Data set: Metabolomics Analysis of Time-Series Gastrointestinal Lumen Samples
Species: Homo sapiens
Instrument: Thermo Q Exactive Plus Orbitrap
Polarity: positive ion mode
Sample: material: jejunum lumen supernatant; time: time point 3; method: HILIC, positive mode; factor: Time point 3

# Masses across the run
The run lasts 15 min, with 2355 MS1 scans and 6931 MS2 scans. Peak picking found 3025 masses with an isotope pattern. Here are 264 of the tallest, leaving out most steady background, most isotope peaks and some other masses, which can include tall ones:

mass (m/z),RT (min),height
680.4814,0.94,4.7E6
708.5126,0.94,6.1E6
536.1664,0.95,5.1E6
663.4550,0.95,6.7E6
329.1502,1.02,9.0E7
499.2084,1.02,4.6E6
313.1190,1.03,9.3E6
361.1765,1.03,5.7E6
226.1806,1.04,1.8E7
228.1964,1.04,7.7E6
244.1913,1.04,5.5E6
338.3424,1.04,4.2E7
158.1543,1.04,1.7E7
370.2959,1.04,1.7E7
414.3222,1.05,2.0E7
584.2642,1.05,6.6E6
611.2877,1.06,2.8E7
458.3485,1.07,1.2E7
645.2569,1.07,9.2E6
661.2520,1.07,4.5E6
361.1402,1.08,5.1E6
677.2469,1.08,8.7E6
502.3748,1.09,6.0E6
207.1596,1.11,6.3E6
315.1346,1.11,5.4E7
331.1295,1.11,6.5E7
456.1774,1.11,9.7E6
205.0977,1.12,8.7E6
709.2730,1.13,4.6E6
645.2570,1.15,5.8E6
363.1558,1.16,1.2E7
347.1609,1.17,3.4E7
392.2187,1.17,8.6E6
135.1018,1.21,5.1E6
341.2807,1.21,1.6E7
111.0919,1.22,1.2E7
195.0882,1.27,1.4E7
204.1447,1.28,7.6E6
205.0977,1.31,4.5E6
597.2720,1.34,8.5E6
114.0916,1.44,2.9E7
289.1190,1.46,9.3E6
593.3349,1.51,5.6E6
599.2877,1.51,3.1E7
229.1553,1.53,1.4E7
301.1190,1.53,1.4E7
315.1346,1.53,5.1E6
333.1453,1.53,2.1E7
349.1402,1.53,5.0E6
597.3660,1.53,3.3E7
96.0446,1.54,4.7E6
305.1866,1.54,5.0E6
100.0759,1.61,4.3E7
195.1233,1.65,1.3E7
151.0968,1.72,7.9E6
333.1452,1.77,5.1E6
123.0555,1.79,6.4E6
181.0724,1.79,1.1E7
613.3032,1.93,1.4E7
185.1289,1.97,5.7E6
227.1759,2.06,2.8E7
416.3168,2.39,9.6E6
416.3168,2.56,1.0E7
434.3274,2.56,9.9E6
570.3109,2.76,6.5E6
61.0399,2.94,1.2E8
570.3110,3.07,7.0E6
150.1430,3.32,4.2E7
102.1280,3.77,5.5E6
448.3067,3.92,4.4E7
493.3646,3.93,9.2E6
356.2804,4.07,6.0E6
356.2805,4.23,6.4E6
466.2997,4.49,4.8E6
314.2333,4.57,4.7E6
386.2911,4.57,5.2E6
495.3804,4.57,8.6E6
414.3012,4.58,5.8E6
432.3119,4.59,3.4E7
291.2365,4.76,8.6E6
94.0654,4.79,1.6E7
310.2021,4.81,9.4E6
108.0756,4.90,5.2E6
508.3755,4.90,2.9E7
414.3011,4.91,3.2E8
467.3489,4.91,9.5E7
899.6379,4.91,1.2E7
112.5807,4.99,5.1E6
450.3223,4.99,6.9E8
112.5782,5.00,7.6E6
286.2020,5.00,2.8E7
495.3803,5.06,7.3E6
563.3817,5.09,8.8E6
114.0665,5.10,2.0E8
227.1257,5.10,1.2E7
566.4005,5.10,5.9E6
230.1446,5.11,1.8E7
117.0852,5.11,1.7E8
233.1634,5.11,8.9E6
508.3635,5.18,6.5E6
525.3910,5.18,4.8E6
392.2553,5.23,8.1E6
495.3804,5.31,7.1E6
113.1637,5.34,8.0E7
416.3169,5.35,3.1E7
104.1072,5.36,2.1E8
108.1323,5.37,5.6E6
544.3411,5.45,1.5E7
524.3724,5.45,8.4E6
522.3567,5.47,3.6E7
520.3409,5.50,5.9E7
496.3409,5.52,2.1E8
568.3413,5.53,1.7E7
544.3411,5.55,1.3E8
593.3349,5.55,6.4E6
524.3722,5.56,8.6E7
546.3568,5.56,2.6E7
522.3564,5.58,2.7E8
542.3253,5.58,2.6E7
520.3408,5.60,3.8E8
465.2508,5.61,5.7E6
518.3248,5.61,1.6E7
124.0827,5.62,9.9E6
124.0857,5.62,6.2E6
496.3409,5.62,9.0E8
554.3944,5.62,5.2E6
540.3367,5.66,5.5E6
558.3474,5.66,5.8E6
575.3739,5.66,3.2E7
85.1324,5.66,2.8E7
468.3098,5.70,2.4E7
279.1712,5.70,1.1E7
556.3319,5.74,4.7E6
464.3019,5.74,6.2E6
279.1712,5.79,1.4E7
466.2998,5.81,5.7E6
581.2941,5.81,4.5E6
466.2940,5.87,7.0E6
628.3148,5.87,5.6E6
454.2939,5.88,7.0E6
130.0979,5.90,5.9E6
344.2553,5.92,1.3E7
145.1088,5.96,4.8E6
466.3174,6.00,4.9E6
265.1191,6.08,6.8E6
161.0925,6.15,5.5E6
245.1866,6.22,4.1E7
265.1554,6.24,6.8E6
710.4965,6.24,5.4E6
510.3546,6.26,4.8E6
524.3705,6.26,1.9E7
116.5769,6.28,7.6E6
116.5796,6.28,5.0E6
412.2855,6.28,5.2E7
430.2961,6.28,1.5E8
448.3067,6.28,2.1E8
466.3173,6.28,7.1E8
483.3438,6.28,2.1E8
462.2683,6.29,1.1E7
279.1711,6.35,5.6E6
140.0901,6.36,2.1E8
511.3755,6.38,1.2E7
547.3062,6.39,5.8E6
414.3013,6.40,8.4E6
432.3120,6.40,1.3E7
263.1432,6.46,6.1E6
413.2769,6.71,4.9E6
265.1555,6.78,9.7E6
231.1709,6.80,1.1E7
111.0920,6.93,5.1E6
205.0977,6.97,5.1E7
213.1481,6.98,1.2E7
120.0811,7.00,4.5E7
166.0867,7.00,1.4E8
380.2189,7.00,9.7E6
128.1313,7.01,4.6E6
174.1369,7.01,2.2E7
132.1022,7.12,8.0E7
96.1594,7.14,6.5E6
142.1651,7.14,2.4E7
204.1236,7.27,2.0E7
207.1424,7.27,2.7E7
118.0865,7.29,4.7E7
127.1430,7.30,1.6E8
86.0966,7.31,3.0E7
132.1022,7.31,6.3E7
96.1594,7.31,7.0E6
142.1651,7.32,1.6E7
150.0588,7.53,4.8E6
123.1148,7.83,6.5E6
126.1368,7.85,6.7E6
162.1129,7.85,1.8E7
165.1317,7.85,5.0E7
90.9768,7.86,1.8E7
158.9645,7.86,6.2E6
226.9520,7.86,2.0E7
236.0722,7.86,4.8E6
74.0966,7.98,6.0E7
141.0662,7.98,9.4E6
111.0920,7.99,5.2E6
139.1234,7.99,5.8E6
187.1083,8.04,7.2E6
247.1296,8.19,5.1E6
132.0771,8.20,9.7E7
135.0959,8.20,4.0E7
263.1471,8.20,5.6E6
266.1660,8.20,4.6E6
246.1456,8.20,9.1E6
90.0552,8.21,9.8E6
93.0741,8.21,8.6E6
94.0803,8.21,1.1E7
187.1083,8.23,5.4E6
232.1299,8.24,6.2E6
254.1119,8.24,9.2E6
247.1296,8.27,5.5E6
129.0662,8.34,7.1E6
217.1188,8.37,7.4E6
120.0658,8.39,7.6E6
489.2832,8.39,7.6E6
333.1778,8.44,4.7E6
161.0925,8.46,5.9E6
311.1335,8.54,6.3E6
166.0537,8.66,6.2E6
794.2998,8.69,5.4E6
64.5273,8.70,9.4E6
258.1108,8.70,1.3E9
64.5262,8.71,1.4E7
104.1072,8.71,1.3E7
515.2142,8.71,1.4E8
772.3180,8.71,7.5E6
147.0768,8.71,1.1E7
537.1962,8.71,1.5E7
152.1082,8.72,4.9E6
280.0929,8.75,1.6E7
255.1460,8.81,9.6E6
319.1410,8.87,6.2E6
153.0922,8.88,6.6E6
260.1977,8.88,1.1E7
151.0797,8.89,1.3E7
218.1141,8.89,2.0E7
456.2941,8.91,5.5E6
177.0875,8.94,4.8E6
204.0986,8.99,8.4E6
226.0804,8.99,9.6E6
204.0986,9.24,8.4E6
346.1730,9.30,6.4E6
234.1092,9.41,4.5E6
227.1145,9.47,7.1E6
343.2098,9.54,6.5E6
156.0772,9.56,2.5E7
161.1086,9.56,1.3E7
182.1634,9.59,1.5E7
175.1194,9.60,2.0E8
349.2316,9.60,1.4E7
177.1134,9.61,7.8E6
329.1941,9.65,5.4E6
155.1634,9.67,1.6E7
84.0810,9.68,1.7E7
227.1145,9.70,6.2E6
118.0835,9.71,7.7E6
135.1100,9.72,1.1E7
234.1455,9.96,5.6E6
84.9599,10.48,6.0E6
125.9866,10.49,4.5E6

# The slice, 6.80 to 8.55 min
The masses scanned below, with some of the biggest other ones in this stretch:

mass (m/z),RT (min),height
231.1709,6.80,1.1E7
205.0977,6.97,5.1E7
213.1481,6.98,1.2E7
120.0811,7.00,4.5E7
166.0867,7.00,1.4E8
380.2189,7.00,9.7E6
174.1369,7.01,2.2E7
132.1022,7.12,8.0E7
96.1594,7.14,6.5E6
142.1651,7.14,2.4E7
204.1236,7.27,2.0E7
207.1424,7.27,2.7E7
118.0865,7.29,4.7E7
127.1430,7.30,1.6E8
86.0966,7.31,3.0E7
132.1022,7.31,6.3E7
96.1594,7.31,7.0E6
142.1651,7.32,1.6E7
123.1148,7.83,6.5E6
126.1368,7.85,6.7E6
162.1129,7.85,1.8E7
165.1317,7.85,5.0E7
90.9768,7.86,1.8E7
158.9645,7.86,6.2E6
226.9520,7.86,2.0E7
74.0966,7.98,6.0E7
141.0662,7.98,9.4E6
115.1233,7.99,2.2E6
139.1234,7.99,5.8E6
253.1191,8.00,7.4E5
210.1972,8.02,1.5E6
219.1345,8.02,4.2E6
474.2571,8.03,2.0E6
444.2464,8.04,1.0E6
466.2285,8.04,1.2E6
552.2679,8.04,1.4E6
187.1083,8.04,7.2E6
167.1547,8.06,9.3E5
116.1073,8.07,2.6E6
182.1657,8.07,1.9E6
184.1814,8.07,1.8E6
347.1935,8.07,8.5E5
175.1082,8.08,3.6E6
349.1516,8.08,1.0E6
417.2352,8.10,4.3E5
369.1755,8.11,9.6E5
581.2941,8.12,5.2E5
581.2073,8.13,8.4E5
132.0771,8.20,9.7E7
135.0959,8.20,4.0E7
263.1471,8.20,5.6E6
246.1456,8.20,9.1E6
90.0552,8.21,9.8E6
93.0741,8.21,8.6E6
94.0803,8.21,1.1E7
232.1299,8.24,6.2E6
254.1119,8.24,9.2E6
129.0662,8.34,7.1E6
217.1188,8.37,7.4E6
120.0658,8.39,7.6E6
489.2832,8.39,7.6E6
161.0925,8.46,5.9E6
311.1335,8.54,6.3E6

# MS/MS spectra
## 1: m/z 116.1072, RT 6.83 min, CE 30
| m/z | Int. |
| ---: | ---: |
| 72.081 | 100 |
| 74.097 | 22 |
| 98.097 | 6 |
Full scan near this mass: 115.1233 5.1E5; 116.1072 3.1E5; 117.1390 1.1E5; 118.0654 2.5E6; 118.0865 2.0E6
The ion is C6H14NO+. Confidence 1.00.
Fragment ions: 72.081: C4H10N+ (loss of C2H4O) | 74.097: C4H12N+ (loss of C2H2O) | 98.097: C6H12N+ (loss of H2O)

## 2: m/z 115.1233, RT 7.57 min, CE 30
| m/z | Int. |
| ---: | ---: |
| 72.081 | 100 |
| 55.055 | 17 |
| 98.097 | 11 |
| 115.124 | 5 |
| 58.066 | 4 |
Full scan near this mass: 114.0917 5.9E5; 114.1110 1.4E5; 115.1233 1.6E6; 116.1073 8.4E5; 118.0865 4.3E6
C6H15N2+; most likely C6H14N2 as [M+H]+. No structure assigned. Confidence 0.74.
Chance of each structure for C6H14N2 [M+H]+: 2,4,5-trimethylimidazolidine, CC1NC(C)C(C)N1 (0.04) | 2-methyl-1,3-diazepane, CC1NCCCCN1 (0.04) | N'-ethenylbutane-1,4-diamine, C=CNCCCCN (0.04) | 2-(aziridin-1-yl)-2-methylpropan-1-amine, CC(C)(CN)N1CC1 (0.03) | not listed (0.85)
Fragment ions: 55.055: C4H7+ (loss of C2H8N2) | 58.066: C3H8N+ (loss of C3H7N) | 72.081: C4H10N+ (loss of C2H5N) | 98.097: C6H12N+ (loss of NH3) | 115.124: C6H15N2+ precursor

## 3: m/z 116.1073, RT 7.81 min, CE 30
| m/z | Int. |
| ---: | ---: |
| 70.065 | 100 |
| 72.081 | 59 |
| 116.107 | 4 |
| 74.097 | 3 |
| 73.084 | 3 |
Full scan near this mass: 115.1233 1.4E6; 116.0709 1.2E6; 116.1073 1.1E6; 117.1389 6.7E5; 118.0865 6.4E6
The ion is C6H14NO+. Confidence 1.00.
Fragment ions: 70.065: C4H8N+ (loss of C2H6O) | 72.081: C4H10N+ (loss of C2H4O) | 116.107: C6H14NO+ precursor

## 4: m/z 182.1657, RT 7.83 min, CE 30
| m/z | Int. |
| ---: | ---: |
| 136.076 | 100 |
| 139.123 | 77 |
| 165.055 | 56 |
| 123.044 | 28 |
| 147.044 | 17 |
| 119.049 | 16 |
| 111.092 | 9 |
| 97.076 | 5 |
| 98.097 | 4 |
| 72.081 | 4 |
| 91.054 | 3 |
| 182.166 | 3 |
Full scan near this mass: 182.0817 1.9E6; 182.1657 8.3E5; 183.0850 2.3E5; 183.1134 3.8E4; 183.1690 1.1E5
The ion is C10H20N3+. A better scan would help confirm this. Some main peaks are unassigned, so the spectrum may be mixed. The spectrum may be mixed.

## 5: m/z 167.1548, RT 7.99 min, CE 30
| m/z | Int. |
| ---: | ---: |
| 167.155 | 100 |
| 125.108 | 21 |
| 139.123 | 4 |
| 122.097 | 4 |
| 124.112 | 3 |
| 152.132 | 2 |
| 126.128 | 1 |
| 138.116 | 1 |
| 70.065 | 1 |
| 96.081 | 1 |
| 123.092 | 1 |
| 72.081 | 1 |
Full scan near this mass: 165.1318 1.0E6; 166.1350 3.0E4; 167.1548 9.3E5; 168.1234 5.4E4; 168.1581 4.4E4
The ion is C10H19N2+. Confidence 1.00.
Fragment ions: 122.097: C8H12N+ (loss of C2H7N) | 124.112: C8H14N+ (loss of C2H5N) | 125.108: C7H13N2+ (loss of C3H6) | 126.128: C8H16N+ (loss of C2H3N) | 139.123: C8H15N2+ (loss of C2H4) | 167.155: C10H19N2+ precursor

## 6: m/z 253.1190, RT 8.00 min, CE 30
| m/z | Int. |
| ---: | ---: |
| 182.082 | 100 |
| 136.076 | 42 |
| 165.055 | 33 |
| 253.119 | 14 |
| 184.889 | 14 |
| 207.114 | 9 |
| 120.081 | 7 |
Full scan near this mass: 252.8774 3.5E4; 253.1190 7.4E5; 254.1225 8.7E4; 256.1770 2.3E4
C12H17N2O4+; most likely C12H16N2O4 as [M+H]+. No structure assigned. Confidence 0.98. Likely class: Carboxylic acids and derivatives.
Chance of each structure for C12H16N2O4 [M+H]+: CC(N)C(=O)NC(Cc1ccc(O)cc1)C(=O)O (0.50) | CNCC(=O)NC(Cc1ccc(O)cc1)C(=O)O (0.03) | not listed (0.47)
Fragment ions: 120.081: C8H10N+ | 136.076: C8H10NO+ | 165.055: C9H9O3+ (loss of C3H8N2O) | 182.082: C9H12NO3+ (loss of C3H5NO) | 207.114: C11H15N2O2+ (loss of CH2O2) | 253.119: C12H17N2O4+ precursor

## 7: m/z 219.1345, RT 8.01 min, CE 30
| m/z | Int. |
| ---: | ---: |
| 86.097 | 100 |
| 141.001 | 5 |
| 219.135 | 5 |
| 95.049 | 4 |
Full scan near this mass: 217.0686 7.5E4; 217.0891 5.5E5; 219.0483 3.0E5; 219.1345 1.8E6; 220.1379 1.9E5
The ion is C9H19N2O4+. Confidence 1.00. Likely class: Carboxylic acids and derivatives. Possibly formed in the source.
Fragment ions: 86.097: C5H12N+ | 219.135: C9H19N2O4+ precursor

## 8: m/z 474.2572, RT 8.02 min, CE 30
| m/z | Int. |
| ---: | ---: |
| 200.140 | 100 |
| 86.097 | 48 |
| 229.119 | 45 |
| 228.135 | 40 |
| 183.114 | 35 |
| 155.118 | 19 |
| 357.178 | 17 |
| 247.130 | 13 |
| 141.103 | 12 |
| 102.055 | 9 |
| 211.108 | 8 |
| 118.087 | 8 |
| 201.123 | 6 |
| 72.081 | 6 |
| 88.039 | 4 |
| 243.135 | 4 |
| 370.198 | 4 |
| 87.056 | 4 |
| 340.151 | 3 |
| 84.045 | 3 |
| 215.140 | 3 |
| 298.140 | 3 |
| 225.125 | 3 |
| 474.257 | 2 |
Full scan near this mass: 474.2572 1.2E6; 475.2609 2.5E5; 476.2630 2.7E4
C20H36N5O8+; most likely C20H35N5O8 as [M+H]+. No structure assigned. Confidence 0.98. Likely class: Polypeptides.
Fragment ions: 72.081: C4H10N+ | 86.097: C5H12N+ | 88.039: C3H6NO2+ | 102.055: C4H8NO2+ | 118.087: C5H12NO2+ | 141.103: C7H13N2O+ | 155.118: C8H15N2O+ | 183.114: C9H15N2O2+ | 200.140: C9H18N3O2+ | 201.123: C9H17N2O3+ | 211.108: C10H15N2O3+ | 228.135: C10H18N3O3+ | 229.119: C10H17N2O4+ | 247.130: C10H19N2O5+ | 357.178: C15H25N4O6+ | 474.257: C20H36N5O8+ precursor

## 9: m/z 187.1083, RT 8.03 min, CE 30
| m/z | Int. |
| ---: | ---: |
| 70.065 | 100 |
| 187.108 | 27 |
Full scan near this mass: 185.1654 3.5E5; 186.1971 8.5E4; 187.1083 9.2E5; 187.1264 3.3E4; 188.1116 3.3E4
C8H15N2O3+; most likely C8H14N2O3 as [M+H]+. No structure assigned. Confidence 0.95.
Chance of each structure for C8H14N2O3 [M+H]+: Alanyl-proline, CC(N)C(=O)N1CCCC1C(=O)O (0.12) | Methyl prolylglycinate, COC(=O)CNC(=O)C1CCCN1 (0.05) | not listed (0.83)
Fragment ions: 70.065: C4H8N+ | 187.108: C8H15N2O3+ precursor

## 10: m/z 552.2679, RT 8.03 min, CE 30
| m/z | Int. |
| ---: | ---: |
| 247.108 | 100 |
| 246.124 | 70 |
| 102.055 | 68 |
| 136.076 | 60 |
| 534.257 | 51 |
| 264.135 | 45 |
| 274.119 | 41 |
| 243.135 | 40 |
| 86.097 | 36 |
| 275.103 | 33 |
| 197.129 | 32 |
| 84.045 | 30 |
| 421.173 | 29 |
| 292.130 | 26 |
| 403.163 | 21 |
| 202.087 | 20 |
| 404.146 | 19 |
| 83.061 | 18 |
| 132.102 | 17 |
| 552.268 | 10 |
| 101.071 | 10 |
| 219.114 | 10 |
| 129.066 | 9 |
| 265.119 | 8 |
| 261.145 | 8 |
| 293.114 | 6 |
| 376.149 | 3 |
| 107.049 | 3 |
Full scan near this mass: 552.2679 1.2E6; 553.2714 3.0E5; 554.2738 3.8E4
C25H38N5O9+; most likely C25H37N5O9 as [M+H]+. No structure assigned. Confidence 0.98. Likely class: Polypeptides.
Fragment ions: 83.061: C4H7N2+ | 84.045: C4H6NO+ | 86.097: C5H12N+ | 101.071: C4H9N2O+ | 102.055: C4H8NO2+ | 129.066: C5H9N2O2+ | 132.102: C6H14NO2+ | 136.076: C8H10NO+ | 197.129: C10H17N2O2+ | 202.087: C12H12NO2+ | 219.114: C12H15N2O2+ | 243.135: C11H19N2O4+ | 246.124: C13H16N3O2+ | 247.108: C13H15N2O3+ | 261.145: C11H21N2O5+ | 264.135: C13H18N3O3+ | 265.119: C13H17N2O4+ | 274.119: C14H16N3O3+ | 275.103: C14H15N2O4+ | 292.130: C14H18N3O4+ | 293.114: C14H17N2O5+ | 403.163: C19H23N4O6+ | 404.146: C19H22N3O7+ | 421.173: C19H25N4O7+ | 534.257: C25H36N5O8+ (loss of H2O) | 552.268: C25H38N5O9+ precursor

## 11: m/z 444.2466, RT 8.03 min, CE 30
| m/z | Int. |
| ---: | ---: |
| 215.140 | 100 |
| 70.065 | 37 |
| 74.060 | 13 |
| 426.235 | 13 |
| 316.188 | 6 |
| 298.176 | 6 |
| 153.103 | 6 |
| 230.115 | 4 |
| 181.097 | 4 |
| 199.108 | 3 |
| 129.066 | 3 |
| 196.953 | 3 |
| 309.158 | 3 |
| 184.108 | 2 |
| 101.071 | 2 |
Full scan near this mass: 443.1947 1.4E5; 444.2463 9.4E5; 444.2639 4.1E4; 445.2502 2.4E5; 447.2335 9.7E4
C19H34N5O7+; most likely C19H33N5O7 as [M+H]+. No structure assigned. Confidence 0.98. Likely class: Carboxylic acids and derivatives.
Chance of each structure for C19H33N5O7 [M+H]+: CC(NC(=O)CN)C(=O)NC(C(=O)N1CCCC1C(=O)NC(C(=O)O)C(C)C)C(C)O (in silico) (0.13) | CC(C)C(NC(=O)C1CCCN1C(=O)C(NC(=O)C(N)CCC(N)=O)C(C)O)C(=O)O (in silico) (0.03) | not listed (0.84)
Fragment ions: 70.065: C4H8N+ | 74.060: C3H8NO+ | 153.103: C8H13N2O+ | 181.097: C9H13N2O2+ | 215.140: C10H19N2O3+ | 230.115: C9H16N3O4+ | 298.176: C14H24N3O4+ | 316.188: C14H26N3O5+ | 426.235: C19H32N5O6+ (loss of H2O)

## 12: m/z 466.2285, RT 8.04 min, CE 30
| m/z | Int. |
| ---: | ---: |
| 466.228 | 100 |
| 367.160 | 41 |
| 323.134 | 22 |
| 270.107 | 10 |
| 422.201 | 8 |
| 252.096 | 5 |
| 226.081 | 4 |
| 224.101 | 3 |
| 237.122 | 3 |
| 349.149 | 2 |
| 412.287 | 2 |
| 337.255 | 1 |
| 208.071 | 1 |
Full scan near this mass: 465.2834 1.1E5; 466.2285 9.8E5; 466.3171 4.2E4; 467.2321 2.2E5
Appears at about the same time as scan 11, and together they fit one molecule, C19H33N5O7, as [M+H]+ there and [M+Na]+ here. That would make the ion C19H33N5NaO7+.
Chance of each structure for C19H33N5O7 [M+Na]+: CC(C)C(NC(=O)C1CCCN1C(=O)C(NC(=O)C(N)CCC(N)=O)C(C)O)C(=O)O (in silico) (0.16) | not listed (0.84)
Fragment ions: 224.101: C8H15N3NaO3+ | 226.081: C7H13N3NaO4+ | 237.122: C10H18N2NaO3+ | 252.096: C9H15N3NaO4+ | 270.107: C9H17N3NaO5+ | 323.134: C12H20N4NaO5+ | 349.149: C14H22N4NaO5+ | 367.160: C14H24N4NaO6+ (loss of C5H9NO) | 422.201: C17H29N5NaO6+ (loss of C2H4O) | 466.228: C19H33N5NaO7+ precursor

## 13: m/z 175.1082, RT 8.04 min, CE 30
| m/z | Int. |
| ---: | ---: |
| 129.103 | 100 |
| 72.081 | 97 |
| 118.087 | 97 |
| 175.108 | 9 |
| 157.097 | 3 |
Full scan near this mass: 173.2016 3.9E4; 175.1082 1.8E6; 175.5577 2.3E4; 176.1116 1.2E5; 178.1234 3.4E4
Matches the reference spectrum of Gly-Val. Formula C7H14N2O3, ion [M+H]+, structure CC(C)C(N=C(O)CN)C(=O)O. The spectrum does not separate it from CC(CC(N)=O)NC(C)C(=O)O. Compound class: Carboxylic acids and derivatives.
Fragment ions: 72.081: C4H10N+ | 118.087: C5H12NO2+ (loss of C2H3NO) | 129.103: C6H13N2O+ (loss of CH2O2) | 157.097: C7H13N2O2+ (loss of H2O) | 175.108: C7H15N2O3+ precursor

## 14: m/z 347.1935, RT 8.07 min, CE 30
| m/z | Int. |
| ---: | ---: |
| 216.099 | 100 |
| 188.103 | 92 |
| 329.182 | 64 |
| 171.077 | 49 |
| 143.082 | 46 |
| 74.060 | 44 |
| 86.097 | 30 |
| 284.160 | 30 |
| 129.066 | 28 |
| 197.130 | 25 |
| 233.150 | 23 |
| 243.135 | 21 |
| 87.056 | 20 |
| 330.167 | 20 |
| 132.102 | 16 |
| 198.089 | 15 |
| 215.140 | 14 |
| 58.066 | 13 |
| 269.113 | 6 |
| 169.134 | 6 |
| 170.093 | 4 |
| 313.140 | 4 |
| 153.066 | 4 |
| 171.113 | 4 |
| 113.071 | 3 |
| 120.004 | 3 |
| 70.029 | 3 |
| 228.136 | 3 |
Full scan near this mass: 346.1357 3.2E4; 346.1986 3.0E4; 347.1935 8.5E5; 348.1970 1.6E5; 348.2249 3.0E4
C14H27N4O6+; most likely C14H26N4O6 as [M+H]+. No structure assigned. Confidence 0.97.
Fragment ions: 58.066: C3H8N+ | 74.060: C3H8NO+ | 86.097: C5H12N+ | 87.056: C3H7N2O+ | 129.066: C5H9N2O2+ | 132.102: C6H14NO2+ | 143.082: C6H11N2O2+ | 153.066: C7H9N2O2+ | 169.134: C9H17N2O+ | 170.093: C7H12N3O2+ | 171.077: C7H11N2O3+ | 188.103: C7H14N3O3+ | 197.130: C10H17N2O2+ | 198.089: C8H12N3O3+ | 215.140: C10H19N2O3+ | 216.099: C8H14N3O4+ | 233.150: C10H21N2O4+ | 243.135: C11H19N2O4+ | 269.113: C12H17N2O5+ | 284.160: C13H22N3O4+ (loss of CH5NO2) | 329.182: C14H25N4O5+ (loss of H2O) | 330.167: C14H24N3O6+ (loss of NH3)

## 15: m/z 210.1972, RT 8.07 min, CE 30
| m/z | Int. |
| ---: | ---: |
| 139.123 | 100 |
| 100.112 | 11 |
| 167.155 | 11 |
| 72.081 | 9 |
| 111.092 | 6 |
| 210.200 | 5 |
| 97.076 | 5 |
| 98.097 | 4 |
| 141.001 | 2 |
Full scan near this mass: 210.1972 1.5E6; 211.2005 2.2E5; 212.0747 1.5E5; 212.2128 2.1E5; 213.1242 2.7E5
The ion is C12H24N3+. Confidence 0.98.
Fragment ions: 72.081: C4H10N+ | 97.076: C5H9N2+ | 98.097: C6H12N+ | 100.112: C6H14N+ | 111.092: C6H11N2+ (loss of C6H13N) | 139.123: C8H15N2+ (loss of C4H9N) | 167.155: C10H19N2+ (loss of C2H5N)

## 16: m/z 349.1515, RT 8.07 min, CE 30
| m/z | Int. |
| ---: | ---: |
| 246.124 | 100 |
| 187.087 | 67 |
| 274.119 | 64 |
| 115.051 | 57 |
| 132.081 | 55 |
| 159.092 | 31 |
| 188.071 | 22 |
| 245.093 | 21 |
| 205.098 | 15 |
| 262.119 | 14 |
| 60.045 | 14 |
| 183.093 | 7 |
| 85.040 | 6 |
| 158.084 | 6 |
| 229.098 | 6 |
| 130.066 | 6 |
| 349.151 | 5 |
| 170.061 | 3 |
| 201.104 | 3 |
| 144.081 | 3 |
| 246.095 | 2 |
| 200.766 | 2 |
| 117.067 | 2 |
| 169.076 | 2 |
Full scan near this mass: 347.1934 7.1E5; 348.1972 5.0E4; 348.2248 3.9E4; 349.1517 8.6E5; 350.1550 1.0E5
[M+H]+ of C16H20N4O5; probably NC(CO)C(=O)NC(Cc1c[nH]c2ccccc12)C(=O)NCC(=O)O or a near isomer. Confidence 0.71. Likely class: Carboxylic acids and derivatives.
Fragment ions: 60.045: C2H6NO+ | 85.040: C3H5N2O+ | 115.051: C4H7N2O2+ | 130.066: C9H8N+ | 132.081: C9H10N+ | 159.092: C10H11N2+ | 183.093: C12H11N2+ | 187.087: C11H11N2O+ | 188.071: C11H10NO2+ | 205.098: C11H13N2O2+ | 229.098: C13H13N2O2+ | 245.093: C13H13N2O3+ | 246.124: C13H16N3O2+ | 262.119: C13H16N3O3+ (loss of C3H5NO2) | 274.119: C14H16N3O3+ (loss of C2H5NO2) | 349.151: C16H21N4O5+ precursor

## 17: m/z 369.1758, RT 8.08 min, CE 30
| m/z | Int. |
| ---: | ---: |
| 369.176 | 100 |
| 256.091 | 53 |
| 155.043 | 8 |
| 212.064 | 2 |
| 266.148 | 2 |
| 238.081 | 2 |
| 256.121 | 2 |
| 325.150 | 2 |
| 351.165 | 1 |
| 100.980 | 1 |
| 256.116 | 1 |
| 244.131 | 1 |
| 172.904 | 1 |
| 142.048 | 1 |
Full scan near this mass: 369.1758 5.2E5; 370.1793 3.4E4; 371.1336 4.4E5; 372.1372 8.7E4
C14H26N4NaO6+; most likely C14H26N4O6 as [M+Na]+. No structure assigned. Another ion of the same compound would help confirm this. Confidence 0.93.
Fragment ions: 155.043: C4H8N2NaO3+ | 212.064: C6H11N3NaO4+ | 256.091: C8H15N3NaO5+ | 369.176: C14H26N4NaO6+ precursor

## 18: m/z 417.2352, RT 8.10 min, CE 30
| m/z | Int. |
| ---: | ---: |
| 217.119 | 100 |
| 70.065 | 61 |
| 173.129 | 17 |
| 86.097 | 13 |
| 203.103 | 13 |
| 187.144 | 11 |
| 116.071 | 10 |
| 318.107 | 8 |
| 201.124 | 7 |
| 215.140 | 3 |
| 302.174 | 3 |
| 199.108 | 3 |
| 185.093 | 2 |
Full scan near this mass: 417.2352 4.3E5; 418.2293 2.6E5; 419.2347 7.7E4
C18H33N4O7+; most likely C18H32N4O7 as [M+H]+. No structure assigned. Confidence 0.97. Likely class: Polypeptides.
Chance of each structure for C18H32N4O7 [M+H]+: CC(C)C(N)C(=O)NC(C(=O)N1CCCC1C(=O)NC(C(=O)O)C(C)O)C(C)O (in silico) (0.15) | not listed (0.85)
Fragment ions: 70.065: C4H8N+ | 86.097: C5H12N+ | 116.071: C5H10NO2+ | 173.129: C8H17N2O2+ | 187.144: C9H19N2O2+ | 201.124: C9H17N2O3+ | 203.103: C8H15N2O4+ | 217.119: C9H17N2O4+

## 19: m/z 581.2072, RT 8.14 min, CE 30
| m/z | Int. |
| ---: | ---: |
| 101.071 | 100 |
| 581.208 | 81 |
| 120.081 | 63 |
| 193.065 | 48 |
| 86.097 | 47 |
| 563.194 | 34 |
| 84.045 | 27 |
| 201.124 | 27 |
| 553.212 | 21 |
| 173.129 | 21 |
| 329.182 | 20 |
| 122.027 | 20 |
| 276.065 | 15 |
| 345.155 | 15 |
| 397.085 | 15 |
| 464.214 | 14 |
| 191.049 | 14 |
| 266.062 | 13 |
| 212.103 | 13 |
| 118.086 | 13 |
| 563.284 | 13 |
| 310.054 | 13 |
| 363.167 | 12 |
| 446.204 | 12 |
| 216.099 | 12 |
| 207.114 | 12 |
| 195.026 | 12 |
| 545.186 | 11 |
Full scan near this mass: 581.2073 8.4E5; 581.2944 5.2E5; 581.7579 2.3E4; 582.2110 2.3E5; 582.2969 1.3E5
C21H37N6O9S2+; most likely C21H36N6O9S2 as [M+H]+. No structure assigned. A better scan would help confirm this. Confidence 0.88.
Fragment ions: 84.045: C4H6NO+ | 86.097: C5H12N+ | 101.071: C4H9N2O+ | 118.086: C5H12NO2+ | 120.081: C8H10N+ | 122.027: C3H8NO2S+ | 173.129: C8H17N2O2+ | 201.124: C9H17N2O3+ | 207.114: C11H15N2O2+ | 212.103: C9H14N3O3+ | 216.099: C8H14N3O4+ | 266.062: C7H12N3O8+ | 276.065: C9H14N3O5S+ | 397.085: C12H21N4O7S2+ | 446.204: C19H34N4O4S2+• | 464.214: C21H30N5O7+ | 545.186: C21H33N6O7S2+ (loss of 2 H2O) | 553.212: C20H37N6O8S2+ (loss of CO) | 581.208: C21H37N6O9S2+ precursor

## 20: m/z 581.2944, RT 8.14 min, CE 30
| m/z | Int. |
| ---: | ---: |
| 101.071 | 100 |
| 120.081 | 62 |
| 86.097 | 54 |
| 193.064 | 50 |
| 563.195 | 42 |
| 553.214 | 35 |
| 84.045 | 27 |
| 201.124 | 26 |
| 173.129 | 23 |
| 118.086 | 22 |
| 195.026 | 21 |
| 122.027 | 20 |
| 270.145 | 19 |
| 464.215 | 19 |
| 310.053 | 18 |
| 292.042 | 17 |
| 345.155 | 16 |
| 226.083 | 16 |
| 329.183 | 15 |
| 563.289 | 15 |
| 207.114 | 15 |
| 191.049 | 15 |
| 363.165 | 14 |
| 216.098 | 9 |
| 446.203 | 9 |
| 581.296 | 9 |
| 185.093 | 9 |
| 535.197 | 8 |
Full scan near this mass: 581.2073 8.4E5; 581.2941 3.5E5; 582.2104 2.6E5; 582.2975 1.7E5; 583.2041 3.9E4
Low-mass fragments fit 173.129 C8H17N2O2+, 120.081 C8H10N+, 118.086 C5H12NO2+, 101.071 C4H9N2O+, 86.097 C5H12N+, 84.045 C4H6NO+. Formula candidates: C26H41N6O9+, score 0.26. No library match. The spectrum may be mixed.

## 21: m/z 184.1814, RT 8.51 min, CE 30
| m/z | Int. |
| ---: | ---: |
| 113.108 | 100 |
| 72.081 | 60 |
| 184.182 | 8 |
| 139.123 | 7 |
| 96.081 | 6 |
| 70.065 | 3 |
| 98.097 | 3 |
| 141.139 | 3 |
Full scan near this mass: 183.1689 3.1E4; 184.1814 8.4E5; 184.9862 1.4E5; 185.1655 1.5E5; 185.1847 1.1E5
The ion is C10H22N3+. Confidence 1.00.
Fragment ions: 72.081: C4H10N+ | 96.081: C6H10N+ (loss of C4H12N2) | 113.108: C6H13N2+ (loss of C4H9N) | 139.123: C8H15N2+ (loss of C2H7N) | 184.182: C10H22N3+ precursor

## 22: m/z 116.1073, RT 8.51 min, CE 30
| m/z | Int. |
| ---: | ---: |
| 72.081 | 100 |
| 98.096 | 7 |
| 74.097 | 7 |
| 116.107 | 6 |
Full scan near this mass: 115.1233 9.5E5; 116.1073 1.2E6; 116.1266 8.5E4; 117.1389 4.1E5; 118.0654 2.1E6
The ion is C6H14NO+. Confidence 1.00.
Fragment ions: 72.081: C4H10N+ (loss of C2H4O) | 74.097: C4H12N+ (loss of C2H2O) | 98.096: C6H12N+ (loss of H2O) | 116.107: C6H14NO+ precursor

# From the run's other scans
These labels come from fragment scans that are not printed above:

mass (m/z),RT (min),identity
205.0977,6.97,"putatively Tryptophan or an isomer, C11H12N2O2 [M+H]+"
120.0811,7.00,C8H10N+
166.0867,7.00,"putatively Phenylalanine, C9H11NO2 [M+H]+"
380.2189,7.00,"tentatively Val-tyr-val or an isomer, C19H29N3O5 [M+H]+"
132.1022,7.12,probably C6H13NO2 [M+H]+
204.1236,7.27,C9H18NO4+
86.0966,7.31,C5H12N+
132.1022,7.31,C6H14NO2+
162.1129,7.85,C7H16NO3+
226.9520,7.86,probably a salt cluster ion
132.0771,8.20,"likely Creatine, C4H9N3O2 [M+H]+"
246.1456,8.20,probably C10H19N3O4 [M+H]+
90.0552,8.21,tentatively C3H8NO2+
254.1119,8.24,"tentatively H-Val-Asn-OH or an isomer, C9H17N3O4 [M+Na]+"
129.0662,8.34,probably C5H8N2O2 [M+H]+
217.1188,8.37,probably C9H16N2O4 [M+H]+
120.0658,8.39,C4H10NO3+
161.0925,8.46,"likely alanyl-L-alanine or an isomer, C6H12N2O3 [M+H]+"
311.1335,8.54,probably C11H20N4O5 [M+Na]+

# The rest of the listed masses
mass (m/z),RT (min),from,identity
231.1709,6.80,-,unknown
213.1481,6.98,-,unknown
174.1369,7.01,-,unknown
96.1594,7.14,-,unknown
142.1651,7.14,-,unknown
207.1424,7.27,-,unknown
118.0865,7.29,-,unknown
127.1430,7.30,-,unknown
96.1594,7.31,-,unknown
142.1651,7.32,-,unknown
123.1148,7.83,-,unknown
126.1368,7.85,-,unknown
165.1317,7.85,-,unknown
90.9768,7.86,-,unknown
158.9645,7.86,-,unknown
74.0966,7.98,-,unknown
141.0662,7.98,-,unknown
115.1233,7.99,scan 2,probably C6H14N2 [M+H]+
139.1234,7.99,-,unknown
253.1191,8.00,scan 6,probably C12H16N2O4 [M+H]+
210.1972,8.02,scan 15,C12H24N3+
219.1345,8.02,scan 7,C9H19N2O4+
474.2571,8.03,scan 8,probably C20H35N5O8 [M+H]+
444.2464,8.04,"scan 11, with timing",probably [M+H]+ of the molecule that gives 466.2285 (C19H33N5O7)
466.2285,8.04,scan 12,probably C19H33N5O7 [M+Na]+
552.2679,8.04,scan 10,probably C25H37N5O9 [M+H]+
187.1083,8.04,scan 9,probably C8H14N2O3 [M+H]+
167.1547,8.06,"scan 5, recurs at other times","C10H19N2+ (perhaps background, or a peak's tail)"
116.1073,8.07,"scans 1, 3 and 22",C6H14NO+
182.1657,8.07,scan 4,probably C10H20N3+ (the spectrum may be mixed)
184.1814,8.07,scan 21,C10H22N3+
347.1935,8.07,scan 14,probably C14H26N4O6 [M+H]+
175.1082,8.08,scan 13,"putatively Gly-Val or an isomer, C7H14N2O3 [M+H]+"
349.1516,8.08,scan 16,"likely NC(CO)C(=O)NC(Cc1c[nH]c2ccccc12)C(=O)NCC(=O)O or an isomer, C16H20N4O5 [M+H]+"
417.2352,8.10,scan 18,probably C18H32N4O7 [M+H]+
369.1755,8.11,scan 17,probably C14H26N4O6 [M+Na]+
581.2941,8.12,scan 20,unknown
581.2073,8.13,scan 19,probably C21H36N6O9S2 [M+H]+
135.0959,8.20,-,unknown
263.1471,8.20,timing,probably [2M+H]+ of the molecule that gives 132.0771 (likely Creatine)
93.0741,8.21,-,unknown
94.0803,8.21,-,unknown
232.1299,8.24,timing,probably [M+H]+ of the molecule that gives 254.1119 (tentatively H-Val-Asn-OH or an isomer)
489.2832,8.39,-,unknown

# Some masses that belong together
- At 8.04 min, 2 masses probably come from one molecule, C19H33N5O7: 466.2285 [M+Na]+ and 444.2464 [M+H]+.
- At 8.20 min, 2 masses probably come from one molecule, likely Creatine (C4H9N3O2): 132.0771 [M+H]+ and 263.1471 [2M+H]+.
- At 8.24 min, 2 masses probably come from one molecule, tentatively H-Val-Asn-OH or an isomer (C9H17N3O4): 254.1119 [M+Na]+ and 232.1299 [M+H]+.